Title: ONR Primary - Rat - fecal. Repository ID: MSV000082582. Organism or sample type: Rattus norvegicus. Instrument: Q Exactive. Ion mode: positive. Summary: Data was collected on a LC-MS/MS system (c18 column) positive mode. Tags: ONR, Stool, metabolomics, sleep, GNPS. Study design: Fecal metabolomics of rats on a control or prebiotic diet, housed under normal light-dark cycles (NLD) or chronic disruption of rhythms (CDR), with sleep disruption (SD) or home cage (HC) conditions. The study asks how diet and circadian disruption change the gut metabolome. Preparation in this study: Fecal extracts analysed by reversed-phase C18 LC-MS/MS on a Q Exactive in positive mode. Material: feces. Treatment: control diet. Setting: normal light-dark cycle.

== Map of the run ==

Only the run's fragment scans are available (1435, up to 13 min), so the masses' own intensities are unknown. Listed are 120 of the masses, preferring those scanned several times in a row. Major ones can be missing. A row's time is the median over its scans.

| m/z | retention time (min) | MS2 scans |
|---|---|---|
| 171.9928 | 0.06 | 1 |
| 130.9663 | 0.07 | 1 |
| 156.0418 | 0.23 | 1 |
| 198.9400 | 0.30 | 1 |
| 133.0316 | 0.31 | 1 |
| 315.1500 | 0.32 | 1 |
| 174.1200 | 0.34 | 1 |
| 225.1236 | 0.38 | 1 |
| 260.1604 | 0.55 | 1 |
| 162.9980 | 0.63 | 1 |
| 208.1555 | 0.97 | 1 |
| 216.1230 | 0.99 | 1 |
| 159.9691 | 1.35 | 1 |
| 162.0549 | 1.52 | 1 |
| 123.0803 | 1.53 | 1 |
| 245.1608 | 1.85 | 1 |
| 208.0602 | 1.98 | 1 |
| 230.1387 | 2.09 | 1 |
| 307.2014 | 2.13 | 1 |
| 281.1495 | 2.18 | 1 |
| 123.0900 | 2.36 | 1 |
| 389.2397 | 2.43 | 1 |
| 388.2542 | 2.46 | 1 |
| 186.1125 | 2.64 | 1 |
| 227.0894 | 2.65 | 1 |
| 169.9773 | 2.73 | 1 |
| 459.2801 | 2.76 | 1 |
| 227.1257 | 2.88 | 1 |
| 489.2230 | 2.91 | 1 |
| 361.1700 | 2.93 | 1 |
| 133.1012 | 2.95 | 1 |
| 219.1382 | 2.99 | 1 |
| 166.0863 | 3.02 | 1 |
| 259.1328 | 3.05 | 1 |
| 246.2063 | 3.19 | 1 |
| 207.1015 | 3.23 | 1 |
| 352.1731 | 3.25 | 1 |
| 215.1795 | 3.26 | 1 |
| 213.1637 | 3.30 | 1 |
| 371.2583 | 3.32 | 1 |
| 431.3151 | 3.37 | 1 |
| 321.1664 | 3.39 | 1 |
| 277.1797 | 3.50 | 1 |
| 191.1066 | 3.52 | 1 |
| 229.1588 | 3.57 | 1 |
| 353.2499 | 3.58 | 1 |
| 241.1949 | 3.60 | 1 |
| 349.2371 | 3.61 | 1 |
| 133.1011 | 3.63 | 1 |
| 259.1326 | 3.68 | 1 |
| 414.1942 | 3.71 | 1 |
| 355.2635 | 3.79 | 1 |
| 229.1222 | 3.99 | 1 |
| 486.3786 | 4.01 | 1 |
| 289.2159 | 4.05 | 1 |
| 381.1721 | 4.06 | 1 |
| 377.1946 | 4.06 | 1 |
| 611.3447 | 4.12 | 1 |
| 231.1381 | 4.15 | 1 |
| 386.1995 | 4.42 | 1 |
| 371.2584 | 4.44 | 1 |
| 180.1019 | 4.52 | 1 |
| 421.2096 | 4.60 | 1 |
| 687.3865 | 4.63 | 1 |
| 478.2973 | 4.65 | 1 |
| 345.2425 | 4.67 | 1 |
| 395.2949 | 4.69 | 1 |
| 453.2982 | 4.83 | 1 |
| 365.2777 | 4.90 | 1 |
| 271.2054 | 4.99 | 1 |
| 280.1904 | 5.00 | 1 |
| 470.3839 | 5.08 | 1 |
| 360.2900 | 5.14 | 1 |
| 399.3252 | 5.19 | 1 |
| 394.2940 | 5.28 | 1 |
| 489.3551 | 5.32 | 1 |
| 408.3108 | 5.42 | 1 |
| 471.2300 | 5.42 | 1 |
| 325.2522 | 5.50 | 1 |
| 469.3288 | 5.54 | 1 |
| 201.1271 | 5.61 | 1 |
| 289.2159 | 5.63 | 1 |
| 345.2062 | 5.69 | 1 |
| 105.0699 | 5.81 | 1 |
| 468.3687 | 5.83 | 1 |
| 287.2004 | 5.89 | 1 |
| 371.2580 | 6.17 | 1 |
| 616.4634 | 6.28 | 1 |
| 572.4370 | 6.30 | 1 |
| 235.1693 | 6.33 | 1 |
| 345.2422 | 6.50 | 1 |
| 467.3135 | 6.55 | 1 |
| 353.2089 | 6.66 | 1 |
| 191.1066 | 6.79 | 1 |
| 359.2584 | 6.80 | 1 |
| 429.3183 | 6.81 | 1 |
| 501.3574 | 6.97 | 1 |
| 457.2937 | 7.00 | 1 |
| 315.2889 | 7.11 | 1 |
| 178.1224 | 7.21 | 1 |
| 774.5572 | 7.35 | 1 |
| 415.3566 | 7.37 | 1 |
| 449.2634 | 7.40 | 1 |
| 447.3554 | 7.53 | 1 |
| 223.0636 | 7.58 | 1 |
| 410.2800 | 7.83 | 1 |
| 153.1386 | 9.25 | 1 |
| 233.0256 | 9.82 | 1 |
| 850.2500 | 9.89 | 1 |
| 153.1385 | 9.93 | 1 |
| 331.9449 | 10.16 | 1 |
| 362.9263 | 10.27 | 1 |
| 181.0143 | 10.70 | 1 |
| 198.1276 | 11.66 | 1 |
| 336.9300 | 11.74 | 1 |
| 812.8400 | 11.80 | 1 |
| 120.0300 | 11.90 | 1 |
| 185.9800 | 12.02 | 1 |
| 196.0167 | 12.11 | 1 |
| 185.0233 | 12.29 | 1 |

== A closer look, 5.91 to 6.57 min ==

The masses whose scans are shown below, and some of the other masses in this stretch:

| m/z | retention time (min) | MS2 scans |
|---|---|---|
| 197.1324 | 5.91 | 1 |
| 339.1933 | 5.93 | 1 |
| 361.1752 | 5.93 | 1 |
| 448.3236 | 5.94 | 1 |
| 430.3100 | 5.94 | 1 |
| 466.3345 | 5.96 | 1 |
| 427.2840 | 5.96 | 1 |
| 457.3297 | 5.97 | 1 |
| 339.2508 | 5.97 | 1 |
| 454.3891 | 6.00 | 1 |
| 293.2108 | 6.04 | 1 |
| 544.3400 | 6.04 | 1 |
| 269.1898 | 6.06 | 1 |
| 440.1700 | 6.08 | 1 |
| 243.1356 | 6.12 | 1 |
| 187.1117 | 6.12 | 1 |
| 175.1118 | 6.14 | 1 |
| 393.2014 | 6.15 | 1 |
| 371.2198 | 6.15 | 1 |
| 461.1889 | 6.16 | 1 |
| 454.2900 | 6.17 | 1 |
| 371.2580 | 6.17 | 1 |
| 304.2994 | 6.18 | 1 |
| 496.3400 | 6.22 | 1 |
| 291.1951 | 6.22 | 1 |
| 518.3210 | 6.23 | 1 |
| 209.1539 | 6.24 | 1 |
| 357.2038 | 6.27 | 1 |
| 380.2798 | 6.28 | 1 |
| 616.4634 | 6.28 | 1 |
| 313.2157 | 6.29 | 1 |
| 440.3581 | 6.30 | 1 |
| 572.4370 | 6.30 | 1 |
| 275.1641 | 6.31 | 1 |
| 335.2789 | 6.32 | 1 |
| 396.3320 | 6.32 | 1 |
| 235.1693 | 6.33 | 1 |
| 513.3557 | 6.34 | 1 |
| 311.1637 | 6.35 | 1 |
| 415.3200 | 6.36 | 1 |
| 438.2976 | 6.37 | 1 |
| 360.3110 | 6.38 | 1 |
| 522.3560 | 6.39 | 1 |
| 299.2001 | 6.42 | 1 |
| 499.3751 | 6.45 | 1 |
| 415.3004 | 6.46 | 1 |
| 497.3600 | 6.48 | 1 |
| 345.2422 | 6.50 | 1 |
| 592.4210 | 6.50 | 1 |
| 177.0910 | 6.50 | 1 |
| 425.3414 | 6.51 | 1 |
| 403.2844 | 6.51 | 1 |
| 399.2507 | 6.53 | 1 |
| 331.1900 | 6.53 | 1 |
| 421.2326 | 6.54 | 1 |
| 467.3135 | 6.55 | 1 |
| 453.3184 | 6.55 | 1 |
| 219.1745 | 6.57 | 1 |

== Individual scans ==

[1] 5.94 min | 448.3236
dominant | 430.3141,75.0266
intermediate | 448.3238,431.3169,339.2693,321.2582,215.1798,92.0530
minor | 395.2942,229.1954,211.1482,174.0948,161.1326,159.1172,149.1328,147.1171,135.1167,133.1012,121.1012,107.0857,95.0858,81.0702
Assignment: Level 3: related to the [M+H-H2O]+ ion of Met-CDCA, CSCCC(NC(=O)CCC(C)C1CCC2C3C(O)CC4CC(O)CCC4(C)C3CCC12C)C(=O)O, with -C2H2O2 (-58.0055 Da). Ion formula C27H46NO2S+. Treat the relationship as a lead only.
Peaks:
  448.3238 C27H46NO2S+ (precursor)
  430.3141 C27H44NOS+ (H2O lost)
  339.2693 C24H35O+
  321.2582 C24H33+
  229.1954 C17H25+
  215.1798 C16H23+
  211.1482 C16H19+
  174.0948 C8H16NOS+
  161.1326 C12H17+
  159.1172 C12H15+
  149.1328 C11H17+
  147.1171 C11H15+
  135.1167 C10H15+
  133.1012 C10H13+
  121.1012 C9H13+
  107.0857 C8H11+
  95.0858 C7H11+
  92.0530 C3H10NS+
  81.0702 C6H9+
  75.0266 C3H7S+

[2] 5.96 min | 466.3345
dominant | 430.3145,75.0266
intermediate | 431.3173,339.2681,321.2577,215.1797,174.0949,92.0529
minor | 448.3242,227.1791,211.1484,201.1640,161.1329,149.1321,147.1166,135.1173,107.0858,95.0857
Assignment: Tentatively CSCCNC(=O)CCC(C)C1CCC2C3CCC4CC(O)CCC4(C)C3CC(O)C12C or a related isomer (C27H47NO3S, [M+H]+). Confidence 0.52. Class: Steroids and steroid derivatives.
Possible structures for C27H47NO3S [M+H]+ (probability):
  CSCCNC(=O)CCC(C)C1CCC2C3CCC4CC(O)CCC4(C)C3CC(O)C12C 30%
  CSCCNC(=O)CCC(C)C1CCC2C3C(O)CC4CC(O)CCC4(C)C3CCC12C 19%
  other 51%
Peaks:
  448.3242 C27H46NO2S+ (H2O lost)
  430.3145 C27H44NOS+ (2 H2O lost)
  339.2681 C24H35O+
  321.2577 C24H33+
  227.1791 C17H23+
  215.1797 C16H23+
  211.1484 C16H19+
  201.1640 C15H21+
  174.0949 C8H16NOS+
  161.1329 C12H17+
  149.1321 C11H17+
  147.1166 C11H15+
  135.1173 C10H15+
  107.0858 C8H11+
  95.0857 C7H11+
  92.0529 C3H10NS+
  75.0266 C3H7S+

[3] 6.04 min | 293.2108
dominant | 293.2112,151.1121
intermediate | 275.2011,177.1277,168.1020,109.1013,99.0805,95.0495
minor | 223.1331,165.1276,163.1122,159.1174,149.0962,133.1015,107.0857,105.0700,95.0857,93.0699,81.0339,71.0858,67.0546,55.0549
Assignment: Ion formula C18H29O3+; adduct and structure open. Confidence 1.00.
Peaks:
  293.2112 C18H29O3+ (precursor)
  275.2011 C18H27O2+ (H2O lost)
  223.1331 C13H19O3+ (C5H10 lost)
  177.1277 C12H17O+
  165.1276 C11H17O+
  163.1122 C11H15O+
  159.1174 C12H15+
  151.1121 C10H15O+
  149.0962 C10H13O+
  133.1015 C10H13+
  109.1013 C8H13+
  107.0857 C8H11+
  105.0700 C8H9+
  99.0805 C6H11O+
  95.0857 C7H11+
  95.0495 C6H7O+
  93.0699 C7H9+
  81.0339 C5H5O+
  71.0858 C5H11+
  67.0546 C5H7+
  55.0549 C4H7+

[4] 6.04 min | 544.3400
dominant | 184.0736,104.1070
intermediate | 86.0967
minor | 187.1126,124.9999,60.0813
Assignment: lysophosphatidylcholine; LPC 20:4; C28H50NO7P; [M+H]+. The chain is known only by its carbons and double bonds.
Peaks:
  187.1126 C13H15O+
  184.0736 C5H15NO4P+
  124.9999 C2H6O4P+
  104.1070 C5H14NO+
  86.0967 C5H12N+
  60.0813 C3H10N+

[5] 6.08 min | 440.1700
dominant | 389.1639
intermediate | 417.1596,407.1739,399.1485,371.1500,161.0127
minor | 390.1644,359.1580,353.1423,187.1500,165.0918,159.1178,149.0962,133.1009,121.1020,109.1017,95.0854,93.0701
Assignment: Small ions: 109.1017 C8H13+, 95.0854 C7H11+, 93.0701 C7H9+.

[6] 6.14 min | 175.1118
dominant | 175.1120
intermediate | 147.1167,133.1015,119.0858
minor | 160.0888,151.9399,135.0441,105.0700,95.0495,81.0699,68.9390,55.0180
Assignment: Ion formula C12H15O+; adduct and structure open. Confidence 0.99.
Peaks:
  175.1120 C12H15O+ (precursor)
  160.0888 C11H12O+•
  147.1167 C11H15+ (CO lost)
  133.1015 C10H13+ (C2H2O lost)
  119.0858 C9H11+ (C3H4O lost)
  105.0700 C8H9+ (C4H6O lost)
  95.0495 C6H7O+ (C6H8 lost)
  81.0699 C6H9+ (C6H6O lost)
  55.0180 C3H3O+

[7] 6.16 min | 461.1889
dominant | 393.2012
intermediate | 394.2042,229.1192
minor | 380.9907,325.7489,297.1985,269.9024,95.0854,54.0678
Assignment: Best ion formula, uncertain: C21H30N2NaO8+. Another ion of the same compound would help confirm this. Confidence 0.72.
Peaks:
  95.0854 C7H11+

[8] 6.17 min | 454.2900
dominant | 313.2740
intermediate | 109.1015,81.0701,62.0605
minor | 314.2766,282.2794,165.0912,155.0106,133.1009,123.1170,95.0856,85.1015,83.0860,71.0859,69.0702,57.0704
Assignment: [M+H]+ of LPE 16:0, C21H44NO7P (rule-based lipid annotation).
Peaks:
  313.2740 C19H37O3+
  282.2794 C18H36NO+
  165.0912 C10H13O2+
  155.0106 C3H8O5P+
  133.1009 C10H13+
  123.1170 C9H15+
  109.1015 C8H13+
  95.0856 C7H11+
  85.1015 C6H13+
  83.0860 C6H11+
  81.0701 C6H9+
  71.0859 C5H11+
  69.0702 C5H9+
  62.0605 C2H8NO+
  57.0704 C4H9+

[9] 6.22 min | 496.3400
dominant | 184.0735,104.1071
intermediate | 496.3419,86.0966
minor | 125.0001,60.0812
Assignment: lysophosphatidylcholine; LPC 16:0; C24H50NO7P; [M+H]+. Branching and the place of the chain on the backbone are not determined.
Peaks:
  496.3419 C24H51NO7P+ (precursor)
  184.0735 C5H15NO4P+
  125.0001 C2H6O4P+
  104.1071 C5H14NO+
  86.0966 C5H12N+
  60.0812 C3H10N+

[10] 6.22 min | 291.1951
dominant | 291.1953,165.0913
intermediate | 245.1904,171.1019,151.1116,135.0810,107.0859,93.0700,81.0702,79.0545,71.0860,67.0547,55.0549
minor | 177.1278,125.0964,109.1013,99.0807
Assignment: Ion formula C18H27O3+; adduct and structure open. Confidence 0.99.
Peaks:
  291.1953 C18H27O3+ (precursor)
  245.1904 C17H25O+ (CH2O2 lost)
  177.1278 C12H17O+
  171.1019 C9H15O3+
  165.0913 C10H13O2+
  151.1116 C10H15O+
  135.0810 C9H11O+
  125.0964 C8H13O+
  109.1013 C8H13+
  107.0859 C8H11+
  99.0807 C6H11O+
  93.0700 C7H9+
  81.0702 C6H9+
  79.0545 C6H7+
  71.0860 C5H11+
  67.0547 C5H7+
  55.0549 C4H7+

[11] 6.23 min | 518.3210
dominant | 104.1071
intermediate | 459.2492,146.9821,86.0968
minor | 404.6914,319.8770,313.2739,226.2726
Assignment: Appears at about the same time as scan 9, and together they fit one molecule, C24H50NO7P, as [M+H]+ there and [M+Na]+ here. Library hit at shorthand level: LPC 16:0 | C24H50NO7P | [M+Na]+. Belongs to lysophosphatidylcholine.
Peaks:
  459.2492 C21H41NaO7P+ (C3H9N lost)
  313.2739 C19H37O3+
  146.9821 C2H5NaO4P+
  104.1071 C5H14NO+
  86.0968 C5H12N+

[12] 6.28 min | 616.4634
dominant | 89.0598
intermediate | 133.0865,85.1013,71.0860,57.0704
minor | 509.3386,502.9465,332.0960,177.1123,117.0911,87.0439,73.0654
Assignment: C30H66NO11+; most likely C30H62O11 as [M+NH4]+. No structure assigned. Confidence 0.97. Class: Organooxygen compounds.
Possible structures for C30H62O11 [M+NH4]+ (probability):
  CCCCCCCCCCOCCOCCOCCOCCOCCOCCOCCOCCOCCOCCO 46%
  other 54%
Peaks:
  177.1123 C8H17O4+
  133.0865 C6H13O3+
  117.0911 C6H13O2+
  89.0598 C4H9O2+
  87.0439 C4H7O2+
  85.1013 C6H13+
  73.0654 C4H9O+
  71.0860 C5H11+
  57.0704 C4H9+

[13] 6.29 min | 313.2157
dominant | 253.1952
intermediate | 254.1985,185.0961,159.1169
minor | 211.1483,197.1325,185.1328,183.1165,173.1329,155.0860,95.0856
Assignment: Ion formula C21H29O2+; adduct and structure open. Confidence 1.00. Class: Prenol lipids.
Peaks:
  253.1952 C19H25+ (C2H4O2 lost)
  211.1483 C16H19+
  197.1325 C15H17+
  185.1328 C14H17+
  185.0961 C13H13O+
  183.1165 C14H15+
  173.1329 C13H17+
  159.1169 C12H15+
  155.0860 C12H11+
  95.0856 C7H11+

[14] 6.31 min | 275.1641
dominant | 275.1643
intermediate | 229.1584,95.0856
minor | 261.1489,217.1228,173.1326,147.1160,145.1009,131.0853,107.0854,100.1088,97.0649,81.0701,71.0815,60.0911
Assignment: Ion formula C17H23O3+; adduct and structure open. Confidence 0.99.
Peaks:
  275.1643 C17H23O3+ (precursor)
  261.1489 C16H21O3+ (CH2 lost)
  229.1584 C16H21O+ (CH2O2 lost)
  217.1228 C14H17O2+ (C3H6O lost)
  173.1326 C13H17+
  145.1009 C11H13+
  131.0853 C10H11+
  107.0854 C8H11+
  97.0649 C6H9O+
  95.0856 C7H11+
  81.0701 C6H9+

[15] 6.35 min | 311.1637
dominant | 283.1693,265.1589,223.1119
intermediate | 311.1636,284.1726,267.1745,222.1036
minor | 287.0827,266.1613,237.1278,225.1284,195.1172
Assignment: Ion formula C20H23O3+; adduct and structure open. Confidence 0.97.
Peaks:
  311.1636 C20H23O3+ (precursor)
  283.1693 C19H23O2+ (CO lost)
  267.1745 C19H23O+ (CO2 lost)
  265.1589 C19H21O+ (CH2O2 lost)
  237.1278 C17H17O+ (C3H6O2 lost)
  225.1284 C16H17O+ (C4H6O2 lost)
  223.1119 C16H15O+ (C4H8O2 lost)
  222.1036 C16H14O+•
  195.1172 C15H15+

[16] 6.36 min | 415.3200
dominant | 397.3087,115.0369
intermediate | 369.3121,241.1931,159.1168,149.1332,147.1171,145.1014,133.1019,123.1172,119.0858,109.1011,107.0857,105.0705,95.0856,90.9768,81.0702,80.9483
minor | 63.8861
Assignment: Ion formula C27H43O3+; adduct and structure open. Confidence 0.97. Class: Steroids and steroid derivatives. This scan alone may not settle the call.
Possible structures for C27H42O3 [M+H]+ (probability):
  CC(CCCC(C)C1CCC2C3=CC=C4CC(O)CCC4(C)C3CCC21C)C(=O)O 16%
  other 84%
Peaks:
  397.3087 C27H41O2+ (H2O lost)
  159.1168 C12H15+
  149.1332 C11H17+
  147.1171 C11H15+
  145.1014 C11H13+
  133.1019 C10H13+
  123.1172 C9H15+
  119.0858 C9H11+
  109.1011 C8H13+
  107.0857 C8H11+
  105.0705 C8H9+
  95.0856 C7H11+
  81.0702 C6H9+

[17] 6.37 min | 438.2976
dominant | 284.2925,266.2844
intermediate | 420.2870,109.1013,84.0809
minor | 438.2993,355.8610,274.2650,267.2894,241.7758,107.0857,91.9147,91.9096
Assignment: Likely the lipid LPE O-16:1 (C21H44NO6P, [M+H]+). Confidence 0.88.
Peaks:
  438.2993 C21H45NO6P+ (precursor)
  420.2870 C21H43NO5P+ (H2O lost)
  266.2844 C18H36N+
  109.1013 C8H13+
  107.0857 C8H11+
  84.0809 C5H10N+

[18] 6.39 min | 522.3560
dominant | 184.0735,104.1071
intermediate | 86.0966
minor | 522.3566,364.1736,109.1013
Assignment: [M+H]+ of LPC 18:1, C26H52NO7P (rule-based lipid annotation).
Peaks:
  522.3566 C26H53NO7P+ (precursor)
  184.0735 C5H15NO4P+
  109.1013 C8H13+
  104.1071 C5H14NO+
  86.0966 C5H12N+

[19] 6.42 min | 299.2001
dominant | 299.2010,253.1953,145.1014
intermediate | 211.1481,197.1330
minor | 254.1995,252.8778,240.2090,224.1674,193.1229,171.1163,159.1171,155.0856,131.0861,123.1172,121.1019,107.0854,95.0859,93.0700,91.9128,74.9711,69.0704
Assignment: Ion formula C20H27O2+; adduct and structure open. Confidence 1.00. Class: Prenol lipids.
Peaks:
  299.2010 C20H27O2+ (precursor)
  253.1953 C19H25+ (CH2O2 lost)
  211.1481 C16H19+ (C4H8O2 lost)
  197.1330 C15H17+
  193.1229 C12H17O2+
  171.1163 C13H15+
  159.1171 C12H15+
  155.0856 C12H11+
  145.1014 C11H13+
  131.0861 C10H11+
  123.1172 C9H15+
  121.1019 C9H13+
  107.0854 C8H11+
  95.0859 C7H11+
  93.0700 C7H9+
  69.0704 C5H9+

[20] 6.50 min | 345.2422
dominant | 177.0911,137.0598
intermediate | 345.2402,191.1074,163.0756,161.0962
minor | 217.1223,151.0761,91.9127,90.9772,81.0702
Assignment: Ion formula C22H33O3+; adduct and structure open. Confidence 1.00.
Peaks:
  345.2402 C22H33O3+ (precursor)
  217.1223 C14H17O2+
  191.1074 C12H15O2+
  177.0911 C11H13O2+
  163.0756 C10H11O2+
  161.0962 C11H13O+
  151.0761 C9H11O2+
  137.0598 C8H9O2+
  81.0702 C6H9+

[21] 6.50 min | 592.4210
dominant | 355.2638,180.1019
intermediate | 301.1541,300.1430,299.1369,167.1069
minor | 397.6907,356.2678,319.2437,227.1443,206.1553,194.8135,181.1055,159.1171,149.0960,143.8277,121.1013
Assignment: Small ions: 159.1171 C12H15+, 121.1013 C9H13+.

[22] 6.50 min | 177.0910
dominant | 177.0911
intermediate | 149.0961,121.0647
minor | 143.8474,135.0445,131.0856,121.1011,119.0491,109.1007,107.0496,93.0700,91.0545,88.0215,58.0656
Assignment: Ion formula C11H13O2+; adduct and structure open. Confidence 1.00.
Peaks:
  177.0911 C11H13O2+ (precursor)
  149.0961 C10H13O+ (CO lost)
  135.0445 C8H7O2+ (C3H6 lost)
  131.0856 C10H11+ (CH2O2 lost)
  121.1011 C9H13+ (C2O2 lost)
  121.0647 C8H9O+ (C3H4O lost)
  119.0491 C8H7O+ (C3H6O lost)
  107.0496 C7H7O+ (C4H6O lost)
  93.0700 C7H9+ (C4H4O2 lost)
  91.0545 C7H7+ (C4H6O2 lost)

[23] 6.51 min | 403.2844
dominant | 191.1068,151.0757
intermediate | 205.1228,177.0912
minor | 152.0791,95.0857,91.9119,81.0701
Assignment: Ion formula C25H39O4+; adduct and structure open. Confidence 1.00.
Peaks:
  205.1228 C13H17O2+
  191.1068 C12H15O2+
  177.0912 C11H13O2+
  151.0757 C9H11O2+
  95.0857 C7H11+
  81.0701 C6H9+

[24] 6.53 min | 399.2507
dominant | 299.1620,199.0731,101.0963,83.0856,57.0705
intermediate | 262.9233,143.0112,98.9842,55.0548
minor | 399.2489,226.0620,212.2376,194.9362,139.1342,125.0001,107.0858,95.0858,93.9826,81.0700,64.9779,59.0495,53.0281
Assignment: Ion formula C18H40O7P+; adduct and structure open. Confidence 1.00. Class: Organic phosphoric acids and derivatives.
Peaks:
  399.2489 C18H40O7P+ (precursor)
  299.1620 C12H28O6P+
  199.0731 C6H16O5P+
  143.0112 C2H8O5P+
  125.0001 C2H6O4P+
  107.0858 C8H11+
  101.0963 C6H13O+
  98.9842 H4O4P+
  95.0858 C7H11+
  83.0856 C6H11+
  81.0700 C6H9+
  59.0495 C3H7O+
  57.0705 C4H9+
  55.0548 C4H7+

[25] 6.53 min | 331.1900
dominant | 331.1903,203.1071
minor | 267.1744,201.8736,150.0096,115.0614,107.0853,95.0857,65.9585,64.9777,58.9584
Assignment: Ion formula C20H27O4+; adduct and structure open. Confidence 0.94.
Possible structures for C20H26O4 [M+H]+ (probability):
  CC1=C2C(=O)C3=CCC4C(C)(C)CCCC4(C)C3C(OC1=O)C2O 4%
  CC1=C(CCO)C(=O)C(=O)C2C1=CC(=O)C1C(C)(C)CCCC21C 3%
  CC(C)C1=C(O)C2=C(C(=O)C1=O)C1(C)CCCC(C)(C)C1C1OC21 (in silico) 3%
  other 90%
Peaks:
  331.1903 C20H27O4+ (precursor)
  267.1744 C19H23O+ (CH2O2 + H2O lost)
  203.1071 C13H15O2+
  107.0853 C8H11+
  95.0857 C7H11+

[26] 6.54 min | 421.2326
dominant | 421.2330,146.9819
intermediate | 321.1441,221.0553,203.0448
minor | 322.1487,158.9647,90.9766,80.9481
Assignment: C18H39NaO7P+; most likely C18H39O7P as [M+Na]+. No structure assigned. Confidence 0.99. Class: Organic phosphoric acids and derivatives.
Possible structures for C18H39O7P [M+Na]+ (probability):
  Tri(butoxyethyl)phosphate, CCCCOCCOP(=O)(OCCOCCCC)OCCOCCCC 17%
  other 83%
Peaks:
  421.2330 C18H39NaO7P+ (precursor)
  321.1441 C12H27NaO6P+
  221.0553 C6H15NaO5P+
  203.0448 C6H13NaO4P+
  146.9819 C2H5NaO4P+

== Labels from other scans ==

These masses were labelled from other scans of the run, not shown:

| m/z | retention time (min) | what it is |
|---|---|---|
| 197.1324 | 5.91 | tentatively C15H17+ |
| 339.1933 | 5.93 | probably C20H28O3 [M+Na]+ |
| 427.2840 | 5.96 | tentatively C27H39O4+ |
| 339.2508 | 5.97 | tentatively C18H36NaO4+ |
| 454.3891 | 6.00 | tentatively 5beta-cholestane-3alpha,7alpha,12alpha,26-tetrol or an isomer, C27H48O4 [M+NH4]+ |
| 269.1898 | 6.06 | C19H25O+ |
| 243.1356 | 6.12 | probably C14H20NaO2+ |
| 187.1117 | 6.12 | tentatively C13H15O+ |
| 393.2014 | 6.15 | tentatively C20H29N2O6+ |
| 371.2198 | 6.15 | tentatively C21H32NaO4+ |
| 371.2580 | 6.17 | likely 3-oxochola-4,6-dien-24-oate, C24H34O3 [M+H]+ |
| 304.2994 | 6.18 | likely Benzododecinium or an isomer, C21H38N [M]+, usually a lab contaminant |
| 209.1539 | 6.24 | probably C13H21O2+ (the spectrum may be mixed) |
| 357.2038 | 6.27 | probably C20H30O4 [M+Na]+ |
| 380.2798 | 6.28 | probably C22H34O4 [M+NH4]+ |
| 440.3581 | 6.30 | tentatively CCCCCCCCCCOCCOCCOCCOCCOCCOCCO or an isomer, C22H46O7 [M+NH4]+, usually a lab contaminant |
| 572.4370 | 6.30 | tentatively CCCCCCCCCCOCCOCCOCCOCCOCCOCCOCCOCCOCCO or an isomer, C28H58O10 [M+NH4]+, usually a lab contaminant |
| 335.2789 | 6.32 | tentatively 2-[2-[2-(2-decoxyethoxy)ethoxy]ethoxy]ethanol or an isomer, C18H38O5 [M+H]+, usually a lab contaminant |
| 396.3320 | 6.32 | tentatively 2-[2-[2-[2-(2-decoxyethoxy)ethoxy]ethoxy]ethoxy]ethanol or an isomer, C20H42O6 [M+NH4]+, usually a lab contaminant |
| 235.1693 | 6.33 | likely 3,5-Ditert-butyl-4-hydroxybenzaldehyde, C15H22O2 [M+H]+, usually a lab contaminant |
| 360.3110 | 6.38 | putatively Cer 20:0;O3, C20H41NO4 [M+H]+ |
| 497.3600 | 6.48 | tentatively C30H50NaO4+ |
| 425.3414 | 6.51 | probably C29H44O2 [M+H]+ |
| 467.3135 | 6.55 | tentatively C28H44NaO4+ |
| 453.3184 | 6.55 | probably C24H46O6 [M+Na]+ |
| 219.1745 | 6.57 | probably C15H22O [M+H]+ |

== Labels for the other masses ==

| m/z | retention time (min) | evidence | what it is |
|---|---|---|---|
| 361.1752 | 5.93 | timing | probably [M+2Na-H]+ of the molecule that gives 339.1933 (C20H28O3) |
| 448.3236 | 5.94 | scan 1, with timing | probably [M+H-H2O]+ of the molecule that gives 466.3345 (C27H47NO3S) |
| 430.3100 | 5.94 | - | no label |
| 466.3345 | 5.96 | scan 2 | tentatively CSCCNC(=O)CCC(C)C1CCC2C3CCC4CC(O)CCC4(C)C3CC(O)C12C or an isomer, C27H47NO3S [M+H]+ |
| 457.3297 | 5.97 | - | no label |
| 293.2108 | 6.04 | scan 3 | C18H29O3+ |
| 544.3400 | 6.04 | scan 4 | LPC 20:4, C28H50NO7P [M+H]+ |
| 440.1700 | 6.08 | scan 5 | no label |
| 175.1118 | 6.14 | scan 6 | C12H15O+ |
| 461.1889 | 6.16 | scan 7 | tentatively C21H30N2NaO8+ |
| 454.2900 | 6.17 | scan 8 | LPE 16:0, C21H44NO7P [M+H]+ |
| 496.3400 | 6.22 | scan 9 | LPC 16:0, C24H50NO7P [M+H]+ |
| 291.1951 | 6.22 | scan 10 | C18H27O3+ |
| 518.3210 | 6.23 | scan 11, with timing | probably [M+Na]+ of the molecule that gives 496.3400 (LPC 16:0) |
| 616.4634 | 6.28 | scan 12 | probably C30H62O11 [M+NH4]+ |
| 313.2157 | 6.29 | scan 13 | C21H29O2+ |
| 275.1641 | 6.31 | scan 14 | C17H23O3+ |
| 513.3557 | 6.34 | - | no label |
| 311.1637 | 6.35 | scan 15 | C20H23O3+ |
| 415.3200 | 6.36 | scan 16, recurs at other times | probably C27H43O3+ (perhaps background, or a peak's tail) |
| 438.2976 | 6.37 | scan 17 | likely LPE O-16:1, C21H44NO6P [M+H]+ |
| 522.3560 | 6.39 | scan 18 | LPC 18:1, C26H52NO7P [M+H]+ |
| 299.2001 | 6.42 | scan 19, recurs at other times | C20H27O2+ (perhaps background, or a peak's tail) |
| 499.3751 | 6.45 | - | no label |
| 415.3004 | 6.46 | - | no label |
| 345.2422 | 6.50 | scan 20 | C22H33O3+ |
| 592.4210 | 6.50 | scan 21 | no label |
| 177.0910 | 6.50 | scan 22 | C11H13O2+ |
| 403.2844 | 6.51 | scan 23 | C25H39O4+ |
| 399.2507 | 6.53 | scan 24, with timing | probably [M+H]+ of the molecule that gives 421.2326 (C18H39O7P) |
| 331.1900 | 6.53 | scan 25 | C20H27O4+ |
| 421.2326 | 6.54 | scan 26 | probably C18H39O7P [M+Na]+ |

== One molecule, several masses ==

- At 5.93 min, 2 masses probably come from one molecule, C20H28O3: 339.1933 [M+Na]+ and 361.1752 [M+2Na-H]+.
- At 5.96 min, 2 masses probably come from one molecule, tentatively CSCCNC(=O)CCC(C)C1CCC2C3CCC4CC(O)CCC4(C)C3CC(O)C12C or an isomer (C27H47NO3S): 466.3345 [M+H]+ and 448.3236 [M+H-H2O]+.
- At 6.22 min, 2 masses probably come from one molecule, LPC 16:0 (C24H50NO7P): 496.3400 [M+H]+ and 518.3210 [M+Na]+.
- At 6.54 min, 2 masses probably come from one molecule, C18H39O7P: 421.2326 [M+Na]+ and 399.2507 [M+H]+.